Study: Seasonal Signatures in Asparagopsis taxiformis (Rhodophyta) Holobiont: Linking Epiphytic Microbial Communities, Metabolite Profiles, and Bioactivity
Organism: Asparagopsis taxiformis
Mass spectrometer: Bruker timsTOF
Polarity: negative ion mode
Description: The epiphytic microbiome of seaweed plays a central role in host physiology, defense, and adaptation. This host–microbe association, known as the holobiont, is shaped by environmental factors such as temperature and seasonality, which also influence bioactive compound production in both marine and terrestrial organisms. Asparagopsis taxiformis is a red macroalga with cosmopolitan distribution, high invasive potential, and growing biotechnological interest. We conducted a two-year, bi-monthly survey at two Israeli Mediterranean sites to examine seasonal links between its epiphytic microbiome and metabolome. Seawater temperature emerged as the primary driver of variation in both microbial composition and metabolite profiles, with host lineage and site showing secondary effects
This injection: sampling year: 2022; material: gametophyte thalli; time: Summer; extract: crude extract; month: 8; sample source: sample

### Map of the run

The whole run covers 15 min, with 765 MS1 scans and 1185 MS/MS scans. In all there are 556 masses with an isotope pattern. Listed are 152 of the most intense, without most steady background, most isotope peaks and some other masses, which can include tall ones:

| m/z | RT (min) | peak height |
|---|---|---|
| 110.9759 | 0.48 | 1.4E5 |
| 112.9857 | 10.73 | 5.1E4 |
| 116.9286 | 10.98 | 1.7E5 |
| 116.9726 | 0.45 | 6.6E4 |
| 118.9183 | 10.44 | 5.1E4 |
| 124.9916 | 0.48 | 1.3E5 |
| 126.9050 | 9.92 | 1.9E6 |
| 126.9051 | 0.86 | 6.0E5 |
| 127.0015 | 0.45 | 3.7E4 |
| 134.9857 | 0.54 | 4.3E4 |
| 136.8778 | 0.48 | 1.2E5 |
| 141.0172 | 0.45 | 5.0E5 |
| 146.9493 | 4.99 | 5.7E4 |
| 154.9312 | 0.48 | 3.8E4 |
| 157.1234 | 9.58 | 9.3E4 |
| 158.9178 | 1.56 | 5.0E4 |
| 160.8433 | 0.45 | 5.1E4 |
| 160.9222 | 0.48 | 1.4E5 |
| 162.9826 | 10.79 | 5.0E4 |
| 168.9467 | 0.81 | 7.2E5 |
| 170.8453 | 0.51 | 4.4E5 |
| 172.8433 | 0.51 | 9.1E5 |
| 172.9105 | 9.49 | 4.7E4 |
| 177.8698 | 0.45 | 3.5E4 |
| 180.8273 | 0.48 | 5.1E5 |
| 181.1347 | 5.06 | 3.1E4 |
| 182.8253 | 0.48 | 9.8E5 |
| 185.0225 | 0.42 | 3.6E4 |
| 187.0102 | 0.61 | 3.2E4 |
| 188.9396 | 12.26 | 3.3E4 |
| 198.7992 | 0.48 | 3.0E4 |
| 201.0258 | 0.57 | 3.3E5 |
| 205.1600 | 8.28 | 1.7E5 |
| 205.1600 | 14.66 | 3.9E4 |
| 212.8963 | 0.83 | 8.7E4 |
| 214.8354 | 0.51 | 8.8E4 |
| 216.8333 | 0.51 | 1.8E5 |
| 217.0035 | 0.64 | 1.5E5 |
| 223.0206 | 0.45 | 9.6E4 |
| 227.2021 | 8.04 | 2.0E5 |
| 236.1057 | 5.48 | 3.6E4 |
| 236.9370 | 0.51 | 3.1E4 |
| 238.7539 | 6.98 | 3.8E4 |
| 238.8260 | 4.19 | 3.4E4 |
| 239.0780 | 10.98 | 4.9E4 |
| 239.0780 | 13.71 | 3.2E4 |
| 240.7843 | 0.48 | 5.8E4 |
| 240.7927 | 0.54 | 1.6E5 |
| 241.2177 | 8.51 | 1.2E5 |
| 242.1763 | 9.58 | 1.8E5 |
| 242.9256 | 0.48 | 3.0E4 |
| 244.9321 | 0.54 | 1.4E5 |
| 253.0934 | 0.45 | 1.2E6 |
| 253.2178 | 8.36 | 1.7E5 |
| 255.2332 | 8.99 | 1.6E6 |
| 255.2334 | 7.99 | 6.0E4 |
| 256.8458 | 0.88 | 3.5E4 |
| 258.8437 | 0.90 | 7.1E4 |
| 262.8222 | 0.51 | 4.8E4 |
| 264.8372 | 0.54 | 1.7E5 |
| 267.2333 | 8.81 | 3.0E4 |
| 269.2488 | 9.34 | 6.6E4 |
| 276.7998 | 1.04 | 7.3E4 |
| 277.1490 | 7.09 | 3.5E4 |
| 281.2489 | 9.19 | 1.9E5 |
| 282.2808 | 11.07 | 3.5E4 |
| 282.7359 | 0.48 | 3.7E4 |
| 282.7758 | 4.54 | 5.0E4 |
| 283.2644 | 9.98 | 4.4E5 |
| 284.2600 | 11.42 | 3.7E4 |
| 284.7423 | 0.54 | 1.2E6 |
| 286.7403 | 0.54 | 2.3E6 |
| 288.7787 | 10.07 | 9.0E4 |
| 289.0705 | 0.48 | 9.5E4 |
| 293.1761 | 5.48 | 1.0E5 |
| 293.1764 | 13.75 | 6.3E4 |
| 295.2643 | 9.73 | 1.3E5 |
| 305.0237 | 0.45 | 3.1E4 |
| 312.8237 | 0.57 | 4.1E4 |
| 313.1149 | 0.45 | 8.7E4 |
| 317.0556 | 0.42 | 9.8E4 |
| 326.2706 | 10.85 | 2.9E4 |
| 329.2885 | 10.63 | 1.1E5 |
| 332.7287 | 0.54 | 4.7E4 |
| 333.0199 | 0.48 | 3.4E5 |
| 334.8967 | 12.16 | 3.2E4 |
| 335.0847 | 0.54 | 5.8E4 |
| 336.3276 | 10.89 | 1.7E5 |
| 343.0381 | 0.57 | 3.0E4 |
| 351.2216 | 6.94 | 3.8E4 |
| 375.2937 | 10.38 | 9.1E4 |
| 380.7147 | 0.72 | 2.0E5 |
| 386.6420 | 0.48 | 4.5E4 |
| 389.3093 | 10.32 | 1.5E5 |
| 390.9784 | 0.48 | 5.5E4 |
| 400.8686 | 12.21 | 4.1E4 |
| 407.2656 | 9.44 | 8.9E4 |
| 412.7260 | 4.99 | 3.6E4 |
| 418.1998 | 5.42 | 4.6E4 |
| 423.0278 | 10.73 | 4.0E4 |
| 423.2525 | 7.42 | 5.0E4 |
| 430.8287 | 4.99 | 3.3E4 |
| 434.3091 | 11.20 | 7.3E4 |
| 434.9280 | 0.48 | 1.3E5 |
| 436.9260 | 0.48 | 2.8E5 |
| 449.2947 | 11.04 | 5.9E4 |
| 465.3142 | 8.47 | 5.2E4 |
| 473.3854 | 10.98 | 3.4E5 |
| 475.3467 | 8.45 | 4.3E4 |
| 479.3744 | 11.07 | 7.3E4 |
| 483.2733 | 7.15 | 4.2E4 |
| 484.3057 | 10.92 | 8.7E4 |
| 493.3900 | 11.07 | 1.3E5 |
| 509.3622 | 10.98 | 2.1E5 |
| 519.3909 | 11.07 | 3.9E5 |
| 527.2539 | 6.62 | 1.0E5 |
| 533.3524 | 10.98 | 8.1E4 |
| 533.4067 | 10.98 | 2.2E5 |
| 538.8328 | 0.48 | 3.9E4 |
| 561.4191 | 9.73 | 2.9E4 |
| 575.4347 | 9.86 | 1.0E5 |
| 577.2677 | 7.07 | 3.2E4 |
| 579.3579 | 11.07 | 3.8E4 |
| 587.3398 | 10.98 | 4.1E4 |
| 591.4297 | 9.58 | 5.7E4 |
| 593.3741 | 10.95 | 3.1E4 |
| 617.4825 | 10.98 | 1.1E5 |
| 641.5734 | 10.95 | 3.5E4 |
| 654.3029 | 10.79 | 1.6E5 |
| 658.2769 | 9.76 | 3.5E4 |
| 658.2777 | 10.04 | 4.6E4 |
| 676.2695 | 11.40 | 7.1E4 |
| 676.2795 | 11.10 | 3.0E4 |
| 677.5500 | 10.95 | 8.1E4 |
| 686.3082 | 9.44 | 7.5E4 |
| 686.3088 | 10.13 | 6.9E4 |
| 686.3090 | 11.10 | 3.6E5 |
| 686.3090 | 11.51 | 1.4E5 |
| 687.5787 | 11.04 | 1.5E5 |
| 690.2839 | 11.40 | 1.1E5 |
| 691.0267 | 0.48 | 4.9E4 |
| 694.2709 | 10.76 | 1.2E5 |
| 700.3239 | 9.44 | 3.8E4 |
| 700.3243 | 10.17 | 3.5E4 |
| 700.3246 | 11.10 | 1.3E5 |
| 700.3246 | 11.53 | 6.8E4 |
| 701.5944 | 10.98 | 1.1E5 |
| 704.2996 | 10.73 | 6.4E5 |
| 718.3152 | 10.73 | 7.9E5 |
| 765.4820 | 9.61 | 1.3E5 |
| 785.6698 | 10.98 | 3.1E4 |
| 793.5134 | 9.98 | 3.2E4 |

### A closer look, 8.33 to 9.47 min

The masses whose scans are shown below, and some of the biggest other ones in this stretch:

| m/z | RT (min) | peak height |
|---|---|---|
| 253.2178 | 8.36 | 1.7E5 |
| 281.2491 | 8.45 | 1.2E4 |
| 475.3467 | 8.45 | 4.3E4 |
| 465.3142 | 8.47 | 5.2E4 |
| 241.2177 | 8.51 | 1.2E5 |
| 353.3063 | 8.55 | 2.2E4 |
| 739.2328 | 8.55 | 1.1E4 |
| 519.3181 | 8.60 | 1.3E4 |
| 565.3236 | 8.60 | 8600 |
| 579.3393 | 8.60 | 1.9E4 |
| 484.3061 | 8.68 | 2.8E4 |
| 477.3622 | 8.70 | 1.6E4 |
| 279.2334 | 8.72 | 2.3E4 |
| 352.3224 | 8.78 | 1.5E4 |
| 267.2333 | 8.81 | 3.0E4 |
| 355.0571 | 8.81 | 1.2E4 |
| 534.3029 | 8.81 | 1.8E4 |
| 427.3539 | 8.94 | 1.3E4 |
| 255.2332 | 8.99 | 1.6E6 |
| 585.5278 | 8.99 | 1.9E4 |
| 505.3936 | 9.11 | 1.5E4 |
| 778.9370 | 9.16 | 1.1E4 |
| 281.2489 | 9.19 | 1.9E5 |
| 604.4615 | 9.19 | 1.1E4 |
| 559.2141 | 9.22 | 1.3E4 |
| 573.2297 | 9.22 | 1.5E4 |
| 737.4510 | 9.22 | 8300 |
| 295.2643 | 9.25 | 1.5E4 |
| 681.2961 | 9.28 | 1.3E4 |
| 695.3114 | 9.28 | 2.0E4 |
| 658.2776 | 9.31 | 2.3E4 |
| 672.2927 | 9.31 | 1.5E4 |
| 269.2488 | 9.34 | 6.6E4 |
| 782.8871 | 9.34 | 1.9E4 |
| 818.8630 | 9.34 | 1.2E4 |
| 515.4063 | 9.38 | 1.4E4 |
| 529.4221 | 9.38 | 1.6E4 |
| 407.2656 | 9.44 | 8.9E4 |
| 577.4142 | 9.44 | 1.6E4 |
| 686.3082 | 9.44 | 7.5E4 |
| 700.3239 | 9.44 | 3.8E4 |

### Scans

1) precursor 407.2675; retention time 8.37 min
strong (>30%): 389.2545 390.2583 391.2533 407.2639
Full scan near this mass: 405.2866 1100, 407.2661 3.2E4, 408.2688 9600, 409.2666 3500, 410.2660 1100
Tentative composition C20H39O8-. A better scan would help confirm this.
Peak formulas, by exact mass: 407.2639 precursor; 389.2545 C20H37O7- loss of H2O

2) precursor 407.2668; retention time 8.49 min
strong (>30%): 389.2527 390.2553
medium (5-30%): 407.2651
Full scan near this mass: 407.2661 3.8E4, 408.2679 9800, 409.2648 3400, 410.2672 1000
Tentative composition C20H39O8-. A better scan would help confirm this.

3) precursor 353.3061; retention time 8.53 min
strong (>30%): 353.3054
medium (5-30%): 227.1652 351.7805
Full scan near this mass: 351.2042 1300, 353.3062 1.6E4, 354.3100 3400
Tentative composition C22H41O3-. A better scan would help confirm this.

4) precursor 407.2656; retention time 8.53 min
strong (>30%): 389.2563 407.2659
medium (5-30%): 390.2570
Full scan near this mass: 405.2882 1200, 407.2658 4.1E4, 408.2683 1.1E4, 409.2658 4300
Tentative composition C20H39O8-. A better scan would help confirm this.
Peak formulas, by exact mass: 407.2659 precursor; 389.2563 C20H37O7- loss of H2O

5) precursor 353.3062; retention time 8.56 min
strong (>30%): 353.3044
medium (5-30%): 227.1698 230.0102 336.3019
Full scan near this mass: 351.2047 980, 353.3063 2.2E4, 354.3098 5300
Composition C22H41O3-; not identified further.

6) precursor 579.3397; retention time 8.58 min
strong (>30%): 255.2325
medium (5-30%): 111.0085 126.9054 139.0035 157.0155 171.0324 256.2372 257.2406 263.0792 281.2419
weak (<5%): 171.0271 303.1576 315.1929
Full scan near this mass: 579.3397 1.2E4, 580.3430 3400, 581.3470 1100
Tentative composition C28H51O12-. This ion alone may not settle the call.
Peak formulas, by exact mass: 255.2325 C16H31O2-; 111.0085 C5H3O3-

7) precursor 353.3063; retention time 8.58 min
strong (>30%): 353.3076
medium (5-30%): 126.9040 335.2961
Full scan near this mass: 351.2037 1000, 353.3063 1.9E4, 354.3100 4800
Composition C22H41O3-; not identified further.
Peak formulas, by exact mass: 353.3076 precursor; 335.2961 C22H39O2- loss of H2O
Ranked candidates for C22H42O3 [M-H]-: 22-oxo-docosanoate, O=CCCCCCCCCCCCCCCCCCCCCC(=O)O: 7%; 4-oxo-docosanoic acid, CCCCCCCCCCCCCCCCCCC(=O)CCC(=O)O: 6%; not listed: 87%

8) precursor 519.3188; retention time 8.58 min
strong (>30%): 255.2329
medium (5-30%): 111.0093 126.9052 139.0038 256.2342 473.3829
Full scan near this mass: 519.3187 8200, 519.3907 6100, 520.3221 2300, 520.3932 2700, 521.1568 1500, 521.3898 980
Appears at about the same time as scan 6, and the two masses fit one molecule, C26H48O10, as [M+CH3COO]- there and [M-H]- here. That would make the ion C26H47O10-.
Peak formulas, by exact mass: 255.2329 C16H31O2-; 111.0093 C5H3O3-

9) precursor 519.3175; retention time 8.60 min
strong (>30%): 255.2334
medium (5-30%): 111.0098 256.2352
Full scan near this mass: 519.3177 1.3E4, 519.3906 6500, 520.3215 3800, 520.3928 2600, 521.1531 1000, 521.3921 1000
Comes out with scan 6, and together they fit one molecule, C26H48O10, as [M+CH3COO]- there and [M-H]- here. The ion is then C26H47O10-.
Peak formulas, by exact mass: 255.2334 C16H31O2-; 111.0098 C5H3O3-

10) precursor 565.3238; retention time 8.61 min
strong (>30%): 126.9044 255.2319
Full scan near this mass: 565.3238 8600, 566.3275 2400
Comes out with scan 6, and together they fit one molecule, C26H48O10, as [M+CH3COO]- there and [M+HCOO]- here. So this ion is probably C27H49O12-.

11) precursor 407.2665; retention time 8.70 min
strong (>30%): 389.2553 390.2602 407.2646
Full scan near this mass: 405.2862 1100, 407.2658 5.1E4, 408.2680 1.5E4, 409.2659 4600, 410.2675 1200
Tentative composition C20H39O8-. A better scan would help confirm this.
Peak formulas, by exact mass: 407.2646 precursor; 389.2553 C20H37O7- loss of H2O

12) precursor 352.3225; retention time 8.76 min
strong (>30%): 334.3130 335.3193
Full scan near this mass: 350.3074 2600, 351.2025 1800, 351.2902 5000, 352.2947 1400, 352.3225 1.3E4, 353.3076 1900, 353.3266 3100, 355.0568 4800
Likely formula C22H43NO2 ([M-H]-, ion C22H42NO2-).
Peak formulas, by exact mass: 334.3130 C22H40NO- loss of H2O

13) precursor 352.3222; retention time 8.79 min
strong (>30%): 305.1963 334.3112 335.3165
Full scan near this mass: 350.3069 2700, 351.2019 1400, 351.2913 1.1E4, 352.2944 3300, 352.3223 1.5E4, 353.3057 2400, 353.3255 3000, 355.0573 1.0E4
Composition C22H42NO2-; not identified further. A better scan would help confirm this.
Peak formulas, by exact mass: 334.3112 C22H40NO- loss of H2O

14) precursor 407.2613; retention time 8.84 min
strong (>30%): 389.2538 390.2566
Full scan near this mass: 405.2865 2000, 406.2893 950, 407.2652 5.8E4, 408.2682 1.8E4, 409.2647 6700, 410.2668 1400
Tentative composition C24H39O3S-. A better scan would help confirm this.
Peak formulas, by exact mass: 389.2538 C24H37O2S- loss of H2O

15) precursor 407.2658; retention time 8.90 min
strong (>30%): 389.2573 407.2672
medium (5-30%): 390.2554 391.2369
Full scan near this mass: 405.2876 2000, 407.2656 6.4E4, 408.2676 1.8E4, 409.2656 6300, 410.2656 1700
Tentative composition C20H39O8-. A better scan would help confirm this.

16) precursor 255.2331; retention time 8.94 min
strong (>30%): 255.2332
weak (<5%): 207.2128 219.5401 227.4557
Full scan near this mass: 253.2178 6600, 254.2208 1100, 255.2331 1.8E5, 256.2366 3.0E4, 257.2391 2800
Composition C16H31O2-; not identified further. A better scan would help confirm this.

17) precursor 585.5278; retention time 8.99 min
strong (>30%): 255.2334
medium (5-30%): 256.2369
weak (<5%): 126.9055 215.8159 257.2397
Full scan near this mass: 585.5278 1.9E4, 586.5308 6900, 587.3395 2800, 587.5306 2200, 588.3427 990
Candidate ion formulas, none certain: C39H69O3- 0.31.

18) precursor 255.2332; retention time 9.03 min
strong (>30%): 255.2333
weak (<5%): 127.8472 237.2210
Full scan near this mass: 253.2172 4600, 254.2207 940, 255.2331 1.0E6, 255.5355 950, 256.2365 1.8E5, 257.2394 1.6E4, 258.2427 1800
Composition C16H31O2-; not identified further. A better scan would help confirm this.

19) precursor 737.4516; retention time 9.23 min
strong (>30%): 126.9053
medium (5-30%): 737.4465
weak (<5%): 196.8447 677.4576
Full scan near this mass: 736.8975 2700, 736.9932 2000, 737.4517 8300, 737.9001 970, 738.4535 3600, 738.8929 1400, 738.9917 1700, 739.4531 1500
Tentative composition C37H69O12S-. A better scan would help confirm this. Some main peaks are unassigned, so the spectrum may be mixed.

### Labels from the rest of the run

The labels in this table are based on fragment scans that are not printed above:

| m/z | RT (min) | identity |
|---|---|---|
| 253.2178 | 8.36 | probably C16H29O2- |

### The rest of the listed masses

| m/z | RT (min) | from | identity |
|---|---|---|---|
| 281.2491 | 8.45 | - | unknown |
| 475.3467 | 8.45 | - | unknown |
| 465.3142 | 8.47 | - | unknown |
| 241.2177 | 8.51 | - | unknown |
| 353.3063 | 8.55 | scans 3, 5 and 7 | tentatively C22H41O3- |
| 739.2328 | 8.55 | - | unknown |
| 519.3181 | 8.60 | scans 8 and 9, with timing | probably [M-H]- of the molecule that gives 579.3393 (tentatively C26H48O10) |
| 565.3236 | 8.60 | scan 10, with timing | probably [M+HCOO]- of the molecule that gives 579.3393 (tentatively C26H48O10) |
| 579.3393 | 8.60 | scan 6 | tentatively C28H51O12-, which with 519.3181 and 565.3236 fits [M+CH3COO]- of C26H48O10 |
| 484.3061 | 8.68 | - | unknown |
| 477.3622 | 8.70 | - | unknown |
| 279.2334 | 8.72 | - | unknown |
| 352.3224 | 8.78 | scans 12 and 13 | probably C22H43NO2 [M-H]- |
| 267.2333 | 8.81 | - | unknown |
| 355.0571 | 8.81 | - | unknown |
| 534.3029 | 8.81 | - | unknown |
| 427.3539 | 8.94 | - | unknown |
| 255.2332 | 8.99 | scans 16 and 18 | probably C16H31O2- |
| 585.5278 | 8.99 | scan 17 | unknown |
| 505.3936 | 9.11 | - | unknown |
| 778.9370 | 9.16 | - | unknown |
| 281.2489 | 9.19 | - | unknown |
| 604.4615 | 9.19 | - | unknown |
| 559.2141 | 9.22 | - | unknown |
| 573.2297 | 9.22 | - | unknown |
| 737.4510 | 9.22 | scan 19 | tentatively C37H69O12S- (the spectrum may be mixed) |
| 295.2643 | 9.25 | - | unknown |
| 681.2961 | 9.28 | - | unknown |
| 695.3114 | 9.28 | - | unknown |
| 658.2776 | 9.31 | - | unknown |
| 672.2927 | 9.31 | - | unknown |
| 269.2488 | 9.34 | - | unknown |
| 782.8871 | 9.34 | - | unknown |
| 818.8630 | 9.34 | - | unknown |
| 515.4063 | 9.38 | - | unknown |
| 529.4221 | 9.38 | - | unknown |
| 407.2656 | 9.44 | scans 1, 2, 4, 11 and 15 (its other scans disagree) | tentatively C20H39O8- |
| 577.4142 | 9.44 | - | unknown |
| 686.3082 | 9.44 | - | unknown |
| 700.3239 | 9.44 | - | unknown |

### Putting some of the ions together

- At 8.60 min, 3 masses probably come from one molecule, C26H48O10: 579.3393 [M+CH3COO]-, 519.3181 [M-H]- and 565.3236 [M+HCOO]-.